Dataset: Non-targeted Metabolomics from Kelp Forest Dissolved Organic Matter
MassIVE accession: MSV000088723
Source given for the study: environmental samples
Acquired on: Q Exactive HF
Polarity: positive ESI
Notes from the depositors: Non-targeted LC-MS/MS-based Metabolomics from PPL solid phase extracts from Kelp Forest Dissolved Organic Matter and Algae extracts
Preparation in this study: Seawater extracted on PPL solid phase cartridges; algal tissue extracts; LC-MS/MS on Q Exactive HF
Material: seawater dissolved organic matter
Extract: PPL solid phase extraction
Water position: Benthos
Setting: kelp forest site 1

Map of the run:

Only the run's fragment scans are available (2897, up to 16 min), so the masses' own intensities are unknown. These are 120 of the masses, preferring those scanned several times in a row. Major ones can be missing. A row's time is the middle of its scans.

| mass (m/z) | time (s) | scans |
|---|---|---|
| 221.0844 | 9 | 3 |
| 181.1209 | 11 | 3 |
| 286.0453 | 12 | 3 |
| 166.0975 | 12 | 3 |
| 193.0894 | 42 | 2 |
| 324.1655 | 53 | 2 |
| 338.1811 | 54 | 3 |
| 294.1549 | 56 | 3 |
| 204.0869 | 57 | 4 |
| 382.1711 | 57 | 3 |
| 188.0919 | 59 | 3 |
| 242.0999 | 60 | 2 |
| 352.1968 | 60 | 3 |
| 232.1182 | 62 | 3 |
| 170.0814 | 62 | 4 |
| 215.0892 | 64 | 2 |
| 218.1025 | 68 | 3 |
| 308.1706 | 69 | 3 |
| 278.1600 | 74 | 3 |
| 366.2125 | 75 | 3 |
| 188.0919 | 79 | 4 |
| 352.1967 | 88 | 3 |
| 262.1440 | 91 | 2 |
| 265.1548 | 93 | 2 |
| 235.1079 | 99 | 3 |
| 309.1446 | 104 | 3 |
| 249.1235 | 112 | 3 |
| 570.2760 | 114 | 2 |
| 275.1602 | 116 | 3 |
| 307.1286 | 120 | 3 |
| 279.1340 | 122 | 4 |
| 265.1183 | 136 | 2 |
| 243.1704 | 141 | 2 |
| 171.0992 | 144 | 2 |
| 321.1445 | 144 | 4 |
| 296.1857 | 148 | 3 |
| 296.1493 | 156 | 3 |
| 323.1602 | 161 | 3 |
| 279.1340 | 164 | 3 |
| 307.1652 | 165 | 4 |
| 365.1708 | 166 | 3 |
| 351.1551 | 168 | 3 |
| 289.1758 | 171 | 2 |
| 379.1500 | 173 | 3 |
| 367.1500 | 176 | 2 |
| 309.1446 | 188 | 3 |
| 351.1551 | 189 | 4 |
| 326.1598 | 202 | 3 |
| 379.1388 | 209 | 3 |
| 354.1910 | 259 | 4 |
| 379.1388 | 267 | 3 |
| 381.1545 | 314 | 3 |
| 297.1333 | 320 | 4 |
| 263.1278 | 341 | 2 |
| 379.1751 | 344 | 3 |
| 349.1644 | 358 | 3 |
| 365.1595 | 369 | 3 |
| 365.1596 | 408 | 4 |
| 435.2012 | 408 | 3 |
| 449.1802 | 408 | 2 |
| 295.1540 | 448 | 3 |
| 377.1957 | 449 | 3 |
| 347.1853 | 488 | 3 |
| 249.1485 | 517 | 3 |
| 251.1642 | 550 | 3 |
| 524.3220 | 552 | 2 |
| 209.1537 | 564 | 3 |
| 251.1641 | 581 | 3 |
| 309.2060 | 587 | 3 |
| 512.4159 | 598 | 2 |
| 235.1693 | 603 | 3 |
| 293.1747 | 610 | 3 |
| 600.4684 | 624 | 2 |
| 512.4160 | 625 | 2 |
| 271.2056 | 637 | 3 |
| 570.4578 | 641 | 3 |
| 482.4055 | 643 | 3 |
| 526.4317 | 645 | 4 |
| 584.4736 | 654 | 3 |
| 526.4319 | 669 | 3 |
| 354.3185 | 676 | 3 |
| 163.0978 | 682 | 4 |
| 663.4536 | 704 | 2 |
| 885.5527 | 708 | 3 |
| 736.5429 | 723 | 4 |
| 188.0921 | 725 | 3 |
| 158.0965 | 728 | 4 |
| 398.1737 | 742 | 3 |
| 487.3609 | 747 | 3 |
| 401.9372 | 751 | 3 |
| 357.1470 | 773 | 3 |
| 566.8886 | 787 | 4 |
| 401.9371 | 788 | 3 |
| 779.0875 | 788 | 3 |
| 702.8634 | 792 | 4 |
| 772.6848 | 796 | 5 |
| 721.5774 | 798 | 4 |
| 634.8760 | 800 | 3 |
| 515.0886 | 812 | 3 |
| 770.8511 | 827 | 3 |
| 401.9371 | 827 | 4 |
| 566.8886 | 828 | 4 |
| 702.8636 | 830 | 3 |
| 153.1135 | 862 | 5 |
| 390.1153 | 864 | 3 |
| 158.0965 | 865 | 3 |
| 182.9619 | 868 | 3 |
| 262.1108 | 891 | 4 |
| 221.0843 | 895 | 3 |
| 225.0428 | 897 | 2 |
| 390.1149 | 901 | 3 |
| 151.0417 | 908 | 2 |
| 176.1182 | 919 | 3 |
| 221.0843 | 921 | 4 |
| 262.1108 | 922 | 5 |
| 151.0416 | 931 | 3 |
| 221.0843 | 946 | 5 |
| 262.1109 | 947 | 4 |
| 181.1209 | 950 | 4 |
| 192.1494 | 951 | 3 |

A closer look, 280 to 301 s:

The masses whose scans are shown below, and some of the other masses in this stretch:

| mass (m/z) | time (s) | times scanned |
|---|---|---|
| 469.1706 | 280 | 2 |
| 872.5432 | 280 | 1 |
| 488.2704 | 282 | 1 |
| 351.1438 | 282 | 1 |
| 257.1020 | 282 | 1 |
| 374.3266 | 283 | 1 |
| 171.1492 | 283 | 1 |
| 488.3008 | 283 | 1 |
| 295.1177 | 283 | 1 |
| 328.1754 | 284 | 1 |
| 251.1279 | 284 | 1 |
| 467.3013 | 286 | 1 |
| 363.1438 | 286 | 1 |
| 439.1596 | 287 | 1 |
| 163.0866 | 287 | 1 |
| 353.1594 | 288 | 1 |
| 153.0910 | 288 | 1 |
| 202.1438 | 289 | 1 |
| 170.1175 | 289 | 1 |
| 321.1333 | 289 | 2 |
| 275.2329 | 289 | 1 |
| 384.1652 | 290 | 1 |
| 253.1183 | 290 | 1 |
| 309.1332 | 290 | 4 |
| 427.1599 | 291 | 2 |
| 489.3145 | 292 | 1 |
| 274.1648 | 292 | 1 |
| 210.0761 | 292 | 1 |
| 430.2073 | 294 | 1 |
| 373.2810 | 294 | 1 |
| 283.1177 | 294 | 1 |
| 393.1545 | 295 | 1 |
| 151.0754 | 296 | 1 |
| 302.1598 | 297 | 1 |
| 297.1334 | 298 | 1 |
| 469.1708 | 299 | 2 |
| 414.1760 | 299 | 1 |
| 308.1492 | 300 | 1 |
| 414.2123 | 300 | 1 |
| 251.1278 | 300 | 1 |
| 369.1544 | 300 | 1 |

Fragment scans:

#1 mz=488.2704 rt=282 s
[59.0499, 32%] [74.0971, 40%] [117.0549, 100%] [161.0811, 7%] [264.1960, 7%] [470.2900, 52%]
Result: Ion formula probably C20H42NO12+. Likely class: Carboxylic acids and derivatives.
Assigned peaks: 59.0499 = C3H7O+ | 117.0549 = C5H9O3+ | 161.0811 = C7H13O4+ | 264.1960 = C16H26NO2+

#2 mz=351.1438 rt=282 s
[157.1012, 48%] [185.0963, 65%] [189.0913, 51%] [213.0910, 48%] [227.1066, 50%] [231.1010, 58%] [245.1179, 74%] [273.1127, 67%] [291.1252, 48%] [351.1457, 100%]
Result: Likely formula C18H22O7 ([M+H]+, ion C18H23O7+).
Assigned peaks: 157.1012 = C12H13+ | 185.0963 = C13H13O+ | 189.0913 = C12H13O2+ | 213.0910 = C14H13O2+ | 227.1066 = C15H15O2+ | 245.1179 = C15H17O3+ | 273.1127 = C16H17O4+ loss of C2H6O3 | 351.1457 = C18H23O7+ precursor

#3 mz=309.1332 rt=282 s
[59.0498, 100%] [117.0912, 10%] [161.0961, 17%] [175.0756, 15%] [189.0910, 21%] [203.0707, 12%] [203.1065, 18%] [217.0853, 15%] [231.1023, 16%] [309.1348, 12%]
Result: Likely formula C16H20O6 ([M+H]+, ion C16H21O6+).
Assigned peaks: 59.0498 = C3H7O+ | 117.0912 = C6H13O2+ | 161.0961 = C11H13O+ | 175.0756 = C11H11O2+ | 189.0910 = C12H13O2+ | 203.0707 = C12H11O3+ | 203.1065 = C13H15O2+ | 231.1023 = C14H15O3+ loss of C2H6O3 | 309.1348 = C16H21O6+ precursor

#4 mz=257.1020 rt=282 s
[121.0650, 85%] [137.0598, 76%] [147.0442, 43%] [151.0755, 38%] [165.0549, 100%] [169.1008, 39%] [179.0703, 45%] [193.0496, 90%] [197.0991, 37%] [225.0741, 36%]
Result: Likely formula C12H16O6 ([M+H]+, ion C12H17O6+).
Assigned peaks: 121.0650 = C8H9O+ | 137.0598 = C8H9O2+ | 147.0442 = C9H7O2+ | 151.0755 = C9H11O2+ | 165.0549 = C9H9O3+ loss of C3H8O3 | 179.0703 = C10H11O3+ loss of C2H6O3 | 193.0496 = C10H9O4+

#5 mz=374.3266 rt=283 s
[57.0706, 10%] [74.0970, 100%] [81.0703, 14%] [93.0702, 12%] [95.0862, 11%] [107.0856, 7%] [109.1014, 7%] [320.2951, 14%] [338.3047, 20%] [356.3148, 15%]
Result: Likely formula C21H43NO4 ([M+H]+, ion C21H44NO4+).
Assigned peaks: 57.0706 = C4H9+ | 74.0970 = C4H12N+ | 81.0703 = C6H9+ | 93.0702 = C7H9+ | 95.0862 = C7H11+ | 107.0856 = C8H11+ | 109.1014 = C8H13+ | 320.2951 = C21H38NO+ loss of 3 H2O

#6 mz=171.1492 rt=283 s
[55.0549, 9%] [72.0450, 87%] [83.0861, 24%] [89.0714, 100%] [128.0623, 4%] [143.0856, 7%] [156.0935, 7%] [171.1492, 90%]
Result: Likely formula C9H18N2O ([M+H]+, ion C9H19N2O+).
Assigned peaks: 55.0549 = C4H7+ | 72.0450 = C3H6NO+ loss of C6H13N | 83.0861 = C6H11+ loss of C3H8N2O | 89.0714 = C3H9N2O+ loss of C6H10 | 171.1492 = C9H19N2O+ precursor
Ranked candidates for C9H18N2O [M+H]+: 3-Cyclohexyl-1,1-dimethylurea, CN(C)C(=O)NC1CCCCC1: 0.14 | none of these: 0.86

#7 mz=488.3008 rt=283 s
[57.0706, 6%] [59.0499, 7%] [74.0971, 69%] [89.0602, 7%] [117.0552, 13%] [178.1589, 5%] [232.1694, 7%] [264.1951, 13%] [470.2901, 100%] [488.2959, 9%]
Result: Composition C28H42NO6+; not identified further.
Assigned peaks: 57.0706 = C4H9+ | 59.0499 = C3H7O+ | 74.0971 = C4H12N+ | 117.0552 = C5H9O3+ | 178.1589 = C12H20N+ | 232.1694 = C15H22NO+ | 470.2901 = C28H40NO5+ loss of H2O | 488.2959 = C28H42NO6+ precursor

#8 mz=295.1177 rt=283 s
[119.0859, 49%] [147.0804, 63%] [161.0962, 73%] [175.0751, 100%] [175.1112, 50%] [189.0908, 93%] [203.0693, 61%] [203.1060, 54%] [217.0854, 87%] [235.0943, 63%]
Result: Likely formula C15H18O6 ([M+H]+, ion C15H19O6+).
Assigned peaks: 119.0859 = C9H11+ | 147.0804 = C10H11O+ | 161.0962 = C11H13O+ | 175.0751 = C11H11O2+ | 175.1112 = C12H15O+ | 189.0908 = C12H13O2+ | 217.0854 = C13H13O3+ loss of C2H6O3

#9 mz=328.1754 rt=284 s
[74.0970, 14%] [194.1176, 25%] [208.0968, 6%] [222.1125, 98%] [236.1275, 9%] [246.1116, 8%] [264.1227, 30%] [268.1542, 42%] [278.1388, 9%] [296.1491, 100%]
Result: Likely formula C16H25NO6 ([M+H]+, ion C16H26NO6+).
Assigned peaks: 74.0970 = C4H12N+ | 194.1176 = C11H16NO2+ | 208.0968 = C11H14NO3+ | 222.1125 = C12H16NO3+ | 264.1227 = C14H18NO4+ | 268.1542 = C14H22NO4+ loss of C2H4O2 | 278.1388 = C15H20NO4+ | 296.1491 = C15H22NO5+ loss of CH4O

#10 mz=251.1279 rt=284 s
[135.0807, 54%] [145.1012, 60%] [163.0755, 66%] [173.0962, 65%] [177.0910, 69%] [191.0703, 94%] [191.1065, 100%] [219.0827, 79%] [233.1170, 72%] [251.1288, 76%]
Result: Likely formula C14H18O4 ([M+H]+, ion C14H19O4+).
Assigned peaks: 135.0807 = C9H11O+ | 145.1012 = C11H13+ | 163.0755 = C10H11O2+ loss of C4H8O2 | 173.0962 = C12H13O+ loss of C2H6O3 | 177.0910 = C11H13O2+ loss of C3H6O2 | 191.0703 = C11H11O3+ loss of C3H8O | 191.1065 = C12H15O2+ loss of C2H4O2 | 233.1170 = C14H17O3+ loss of H2O | 251.1288 = C14H19O4+ precursor
Ranked candidates for C14H18O4 [M+H]+: CCC=CC=CC1(C)OC(C)=C(C(=O)OC)C1=O: 0.06 | CC=CC1C2COC3(OC)C(=O)C1(C)CC(=O)C23: 0.06 | Penicillone A, CC1C2CCC(=O)C3C(=O)C1(C)C(=O)C(C)(O)C32: 0.05 | COC(=O)C=C1CCC2(C)C(=O)CCCC23OC13: 0.04 | none of these: 0.79

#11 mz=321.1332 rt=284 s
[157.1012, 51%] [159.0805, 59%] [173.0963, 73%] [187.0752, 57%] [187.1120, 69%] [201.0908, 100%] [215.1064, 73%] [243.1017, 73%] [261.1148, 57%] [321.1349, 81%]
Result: Composition C17H21O6+; not identified further.
Assigned peaks: 157.1012 = C12H13+ | 159.0805 = C11H11O+ | 173.0963 = C12H13O+ | 187.0752 = C12H11O2+ | 187.1120 = C13H15O+ | 201.0908 = C13H13O2+ | 215.1064 = C14H15O2+ | 243.1017 = C15H15O3+ loss of C2H6O3 | 321.1349 = C17H21O6+ precursor

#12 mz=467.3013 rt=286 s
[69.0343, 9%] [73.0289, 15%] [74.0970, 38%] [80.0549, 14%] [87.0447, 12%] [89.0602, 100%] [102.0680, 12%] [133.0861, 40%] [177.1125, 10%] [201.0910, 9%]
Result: By mass alone: 133.0861 C6H13O3+, 89.0602 C4H9O2+, 87.0447 C4H7O2+, 74.0970 C4H12N+, 73.0289 C3H5O2+.

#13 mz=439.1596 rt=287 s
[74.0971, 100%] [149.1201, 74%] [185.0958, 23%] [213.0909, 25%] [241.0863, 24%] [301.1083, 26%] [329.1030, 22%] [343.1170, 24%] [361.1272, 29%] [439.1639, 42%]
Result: Ion formula probably C21H27O10+.
Assigned peaks: 185.0958 = C13H13O+ | 213.0909 = C14H13O2+ | 241.0863 = C15H13O3+ | 301.1083 = C17H17O5+ | 329.1030 = C18H17O6+ | 439.1639 = C21H27O10+ precursor

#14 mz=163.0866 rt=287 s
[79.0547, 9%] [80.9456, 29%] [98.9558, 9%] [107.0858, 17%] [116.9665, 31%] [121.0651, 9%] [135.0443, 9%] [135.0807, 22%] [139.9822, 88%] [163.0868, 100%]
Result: Ion formula probably C9H11N2O+.

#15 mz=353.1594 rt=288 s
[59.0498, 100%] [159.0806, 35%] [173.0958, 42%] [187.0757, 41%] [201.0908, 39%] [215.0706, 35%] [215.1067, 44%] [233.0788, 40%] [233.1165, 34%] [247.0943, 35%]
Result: Composition C18H25O7+; not identified further.
Assigned peaks: 59.0498 = C3H7O+ | 159.0806 = C11H11O+ | 173.0958 = C12H13O+ | 187.0757 = C12H11O2+ | 201.0908 = C13H13O2+ | 215.1067 = C14H15O2+

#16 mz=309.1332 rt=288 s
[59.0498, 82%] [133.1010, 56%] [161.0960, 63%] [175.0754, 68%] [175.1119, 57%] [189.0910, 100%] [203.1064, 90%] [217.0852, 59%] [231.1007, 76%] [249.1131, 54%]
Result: Mass differences fit C2H4O2 to 249.1131, C6H8O6 to 133.1010. By mass alone: 161.0960 C11H13O+, 133.1010 C10H13+.

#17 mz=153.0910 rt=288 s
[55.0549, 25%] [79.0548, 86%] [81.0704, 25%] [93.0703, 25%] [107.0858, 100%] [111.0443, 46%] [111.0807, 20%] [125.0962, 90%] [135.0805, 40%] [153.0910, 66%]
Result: Composition C9H13O2+; not identified further. May be an in-source fragment.
Assigned peaks: 55.0549 = C4H7+ loss of C5H6O2 | 79.0548 = C6H7+ loss of C3H6O2 | 81.0704 = C6H9+ loss of C3H4O2 | 93.0703 = C7H9+ loss of C2H4O2 | 107.0858 = C8H11+ loss of CH2O2 | 111.0443 = C6H7O2+ loss of C3H6 | 111.0807 = C7H11O+ loss of C2H2O | 125.0962 = C8H13O+ loss of CO | 135.0805 = C9H11O+ loss of H2O | 153.0910 = C9H13O2+ precursor

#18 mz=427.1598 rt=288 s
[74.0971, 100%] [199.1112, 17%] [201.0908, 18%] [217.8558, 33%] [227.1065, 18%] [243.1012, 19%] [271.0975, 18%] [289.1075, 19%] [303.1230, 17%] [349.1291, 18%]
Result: Ion formula probably C20H27O10+.
Assigned peaks: 199.1112 = C14H15O+ | 201.0908 = C13H13O2+ | 227.1065 = C15H15O2+ | 243.1012 = C15H15O3+ | 289.1075 = C16H17O5+ | 303.1230 = C17H19O5+ | 349.1291 = C18H21O7+ loss of C2H6O3

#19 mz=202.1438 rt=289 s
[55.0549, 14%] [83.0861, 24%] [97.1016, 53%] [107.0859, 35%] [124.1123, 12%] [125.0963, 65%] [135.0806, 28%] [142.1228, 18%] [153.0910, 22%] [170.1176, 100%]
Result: Likely formula C10H19NO3 ([M+H]+, ion C10H20NO3+). Likely class: Fatty Acyls.
Assigned peaks: 55.0549 = C4H7+ | 83.0861 = C6H11+ | 97.1016 = C7H13+ | 107.0859 = C8H11+ | 124.1123 = C8H14N+ loss of C2H6O3 | 125.0963 = C8H13O+ loss of C2H7NO2 | 135.0806 = C9H11O+ | 142.1228 = C8H16NO+ loss of C2H4O2 | 153.0910 = C9H13O2+ | 170.1176 = C9H16NO2+ loss of CH4O
Ranked candidates for C10H19NO3 [M+H]+: methyl 9-amino-9-oxononanoate, COC(=O)CCCCCCCC(N)=O: 0.42 | 10-amino-10-oxodecanoic acid, NC(=O)CCCCCCCCC(=O)O: 0.03 | 8-amino-3,6-dimethyl-8-oxooctanoic acid, CC(CCC(C)CC(=O)O)CC(N)=O: 0.03 | none of these: 0.52

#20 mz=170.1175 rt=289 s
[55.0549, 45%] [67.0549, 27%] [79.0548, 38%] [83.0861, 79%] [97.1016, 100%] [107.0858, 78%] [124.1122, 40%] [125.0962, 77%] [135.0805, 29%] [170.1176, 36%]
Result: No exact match. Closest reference: Azelaic acid, O=C(O)CCCCCCCC(=O)O ([M+H-H2O]+ 171.1016), shifted by -0.9840 (+HN -O). Ion formula C9H16NO2+. The scaffold is a hypothesis.
Assigned peaks: 55.0549 = C4H7+ | 67.0549 = C5H7+ | 79.0548 = C6H7+ loss of C3H9NO2 | 83.0861 = C6H11+ loss of C3H5NO2 | 97.1016 = C7H13+ loss of C2H3NO2 | 107.0858 = C8H11+ loss of CH5NO2 | 124.1122 = C8H14N+ loss of CH2O2 | 125.0962 = C8H13O+ loss of CH3NO | 135.0805 = C9H11O+ loss of H2O + NH3 | 170.1176 = C9H16NO2+ precursor

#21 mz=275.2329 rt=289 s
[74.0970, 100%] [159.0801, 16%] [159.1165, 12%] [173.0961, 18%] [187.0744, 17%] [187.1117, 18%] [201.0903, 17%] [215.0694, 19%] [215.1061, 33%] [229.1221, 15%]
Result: By mass alone: 74.0970 C4H12N+.

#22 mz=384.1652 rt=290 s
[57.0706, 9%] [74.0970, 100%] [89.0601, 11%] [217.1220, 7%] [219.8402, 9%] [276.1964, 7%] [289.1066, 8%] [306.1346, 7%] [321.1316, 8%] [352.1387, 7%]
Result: Ion formula probably C18H26NO8+.
Assigned peaks: 57.0706 = C4H9+ | 74.0970 = C4H12N+ | 89.0601 = C4H9O2+ | 217.1220 = C14H17O2+ | 306.1346 = C16H20NO5+ loss of C2H6O3

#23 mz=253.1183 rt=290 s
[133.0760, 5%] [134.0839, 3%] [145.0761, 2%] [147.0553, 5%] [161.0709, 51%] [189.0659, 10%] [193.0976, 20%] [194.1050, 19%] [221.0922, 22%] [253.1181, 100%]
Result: Composition C12H17N2O4+; not identified further.
Assigned peaks: 133.0760 = C8H9N2+ | 145.0761 = C9H9N2+ | 147.0553 = C8H7N2O+ | 161.0709 = C9H9N2O+ loss of C3H8O3 | 189.0659 = C10H9N2O2+ | 193.0976 = C10H13N2O2+ loss of C2H4O2 | 194.1050 = C10H14N2O2+• | 221.0922 = C11H13N2O3+ loss of CH4O | 253.1181 = C12H17N2O4+ precursor

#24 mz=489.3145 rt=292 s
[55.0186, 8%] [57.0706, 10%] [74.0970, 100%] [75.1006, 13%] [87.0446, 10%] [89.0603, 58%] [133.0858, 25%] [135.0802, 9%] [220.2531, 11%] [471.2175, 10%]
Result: By mass alone: 133.0858 C6H13O3+, 89.0603 C4H9O2+, 87.0446 C4H7O2+, 74.0970 C4H12N+.

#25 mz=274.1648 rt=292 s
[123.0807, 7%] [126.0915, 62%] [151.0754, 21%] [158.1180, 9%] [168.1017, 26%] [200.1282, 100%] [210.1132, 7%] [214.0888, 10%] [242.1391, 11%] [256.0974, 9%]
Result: Likely formula C13H23NO5 ([M+H]+, ion C13H24NO5+).
Assigned peaks: 123.0807 = C8H11O+ | 126.0915 = C7H12NO+ | 158.1180 = C8H16NO2+ | 168.1017 = C9H14NO2+ | 200.1282 = C10H18NO3+ loss of C3H6O2 | 210.1132 = C11H16NO3+ | 242.1391 = C12H20NO4+ loss of CH4O

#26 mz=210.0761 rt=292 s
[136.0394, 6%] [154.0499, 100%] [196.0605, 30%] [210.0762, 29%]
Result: Composition C10H12NO4+; not identified further.
Assigned peaks: 136.0394 = C7H6NO2+ loss of C3H6O2 | 154.0499 = C7H8NO3+ loss of C3H4O | 196.0605 = C9H10NO4+ loss of CH2 | 210.0762 = C10H12NO4+ precursor

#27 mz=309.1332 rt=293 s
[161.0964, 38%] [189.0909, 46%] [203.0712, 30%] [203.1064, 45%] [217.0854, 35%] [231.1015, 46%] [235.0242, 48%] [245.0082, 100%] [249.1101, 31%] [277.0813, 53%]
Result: Likely formula C16H20O6 ([M+H]+, ion C16H21O6+).
Assigned peaks: 161.0964 = C11H13O+ | 189.0909 = C12H13O2+ | 203.0712 = C12H11O3+ | 203.1064 = C13H15O2+ | 217.0854 = C13H13O3+ loss of C3H8O3 | 231.1015 = C14H15O3+ loss of C2H6O3

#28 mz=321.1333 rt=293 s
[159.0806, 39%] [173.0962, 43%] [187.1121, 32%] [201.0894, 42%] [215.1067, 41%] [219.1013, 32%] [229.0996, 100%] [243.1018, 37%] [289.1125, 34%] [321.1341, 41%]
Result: Composition C17H21O6+; not identified further.
Assigned peaks: 159.0806 = C11H11O+ | 173.0962 = C12H13O+ | 187.1121 = C13H15O+ | 215.1067 = C14H15O2+ | 219.1013 = C13H15O3+ | 243.1018 = C15H15O3+ loss of C2H6O3 | 321.1341 = C17H21O6+ precursor

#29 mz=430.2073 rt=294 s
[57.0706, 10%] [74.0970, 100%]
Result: Ion formula probably C20H32NO9+.
Assigned peaks: 57.0706 = C4H9+ | 74.0970 = C4H12N+

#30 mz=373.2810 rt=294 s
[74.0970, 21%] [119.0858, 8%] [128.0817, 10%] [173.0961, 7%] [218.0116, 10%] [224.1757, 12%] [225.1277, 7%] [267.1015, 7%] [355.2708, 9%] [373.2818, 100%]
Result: Likely formula C18H36N4O4 ([M+H]+, ion C18H37N4O4+). A better scan would help confirm this.
Assigned peaks: 74.0970 = C4H12N+ | 119.0858 = C9H11+ | 128.0817 = C5H10N3O+ | 173.0961 = C12H13O+ | 224.1757 = C12H22N3O+ | 355.2708 = C18H35N4O3+ loss of H2O | 373.2818 = C18H37N4O4+ precursor

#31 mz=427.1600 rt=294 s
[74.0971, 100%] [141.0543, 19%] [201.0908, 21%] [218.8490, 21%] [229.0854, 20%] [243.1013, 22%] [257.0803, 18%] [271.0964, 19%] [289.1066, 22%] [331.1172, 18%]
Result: Ion formula probably C20H27O10+.
Assigned peaks: 141.0543 = C7H9O3+ | 201.0908 = C13H13O2+ | 229.0854 = C14H13O3+ | 243.1013 = C15H15O3+

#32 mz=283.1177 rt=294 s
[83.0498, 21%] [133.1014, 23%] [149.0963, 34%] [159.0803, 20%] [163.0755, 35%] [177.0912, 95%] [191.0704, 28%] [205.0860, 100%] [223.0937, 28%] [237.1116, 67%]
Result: Likely formula C14H18O6 ([M+H]+, ion C14H19O6+).
Assigned peaks: 83.0498 = C5H7O+ | 133.1014 = C10H13+ | 149.0963 = C10H13O+ | 159.0803 = C11H11O+ | 163.0755 = C10H11O2+ | 177.0912 = C11H13O2+ | 191.0704 = C11H11O3+ loss of C3H8O3 | 205.0860 = C12H13O3+ loss of C2H6O3 | 237.1116 = C13H17O4+ loss of CH2O2

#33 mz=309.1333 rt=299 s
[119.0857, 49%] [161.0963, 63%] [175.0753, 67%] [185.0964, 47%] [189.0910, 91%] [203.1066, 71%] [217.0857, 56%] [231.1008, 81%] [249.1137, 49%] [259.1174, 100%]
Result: Likely formula C16H20O6 ([M+H]+, ion C16H21O6+).
Assigned peaks: 119.0857 = C9H11+ | 161.0963 = C11H13O+ | 175.0753 = C11H11O2+ | 185.0964 = C13H13O+ | 189.0910 = C12H13O2+ | 203.1066 = C13H15O2+ | 217.0857 = C13H13O3+ loss of C3H8O3 | 259.1174 = C12H19O6+ loss of C4H2

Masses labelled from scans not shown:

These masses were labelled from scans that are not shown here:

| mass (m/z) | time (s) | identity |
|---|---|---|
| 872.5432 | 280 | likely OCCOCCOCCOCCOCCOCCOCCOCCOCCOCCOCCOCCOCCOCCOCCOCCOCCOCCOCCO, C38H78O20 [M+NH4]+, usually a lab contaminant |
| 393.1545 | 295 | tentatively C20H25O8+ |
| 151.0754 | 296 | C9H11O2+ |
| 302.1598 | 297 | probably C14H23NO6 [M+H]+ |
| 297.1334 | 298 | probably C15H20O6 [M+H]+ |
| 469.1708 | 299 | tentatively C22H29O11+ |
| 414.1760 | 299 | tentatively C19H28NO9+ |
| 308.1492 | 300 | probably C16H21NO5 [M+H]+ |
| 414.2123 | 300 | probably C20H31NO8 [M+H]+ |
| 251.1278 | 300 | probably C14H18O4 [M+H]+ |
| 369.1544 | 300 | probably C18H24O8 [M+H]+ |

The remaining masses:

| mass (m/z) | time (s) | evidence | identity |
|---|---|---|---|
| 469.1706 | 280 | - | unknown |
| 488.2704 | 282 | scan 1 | tentatively C20H42NO12+, in a PEG-type series, so probably a contaminant |
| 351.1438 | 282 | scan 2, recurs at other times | probably C18H22O7 [M+H]+ (perhaps background, or a peak's tail) |
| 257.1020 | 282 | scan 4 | probably C12H16O6 [M+H]+ |
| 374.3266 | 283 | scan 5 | probably C21H43NO4 [M+H]+ |
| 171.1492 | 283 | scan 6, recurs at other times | probably C9H18N2O [M+H]+ (perhaps background, or a peak's tail) |
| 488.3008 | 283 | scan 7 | C28H42NO6+ |
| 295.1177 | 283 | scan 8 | probably C15H18O6 [M+H]+ |
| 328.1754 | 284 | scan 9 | probably C16H25NO6 [M+H]+ |
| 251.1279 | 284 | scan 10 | probably C14H18O4 [M+H]+ |
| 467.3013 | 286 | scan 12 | unknown |
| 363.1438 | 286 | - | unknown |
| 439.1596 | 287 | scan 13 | tentatively C21H27O10+ |
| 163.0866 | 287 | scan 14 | tentatively C9H11N2O+ |
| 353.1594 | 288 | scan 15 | C18H25O7+ |
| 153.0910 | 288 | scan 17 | C9H13O2+ |
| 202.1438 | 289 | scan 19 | probably C10H19NO3 [M+H]+ |
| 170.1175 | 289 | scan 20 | C9H16NO2+ |
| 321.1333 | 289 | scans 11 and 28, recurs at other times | C17H21O6+ (perhaps background, or a peak's tail) |
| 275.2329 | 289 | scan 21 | unknown |
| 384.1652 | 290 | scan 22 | tentatively C18H26NO8+ |
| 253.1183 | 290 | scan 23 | C12H17N2O4+ |
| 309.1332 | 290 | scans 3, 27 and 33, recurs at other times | probably C16H20O6 [M+H]+ (perhaps background, or a peak's tail) |
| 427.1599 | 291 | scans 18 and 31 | tentatively C20H27O10+ |
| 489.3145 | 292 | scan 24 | unknown |
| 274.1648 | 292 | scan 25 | probably C13H23NO5 [M+H]+ |
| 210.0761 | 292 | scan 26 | C10H12NO4+ |
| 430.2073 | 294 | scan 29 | tentatively C20H32NO9+ |
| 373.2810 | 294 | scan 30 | probably C18H36N4O4 [M+H]+ |
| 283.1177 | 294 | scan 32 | probably C14H18O6 [M+H]+ |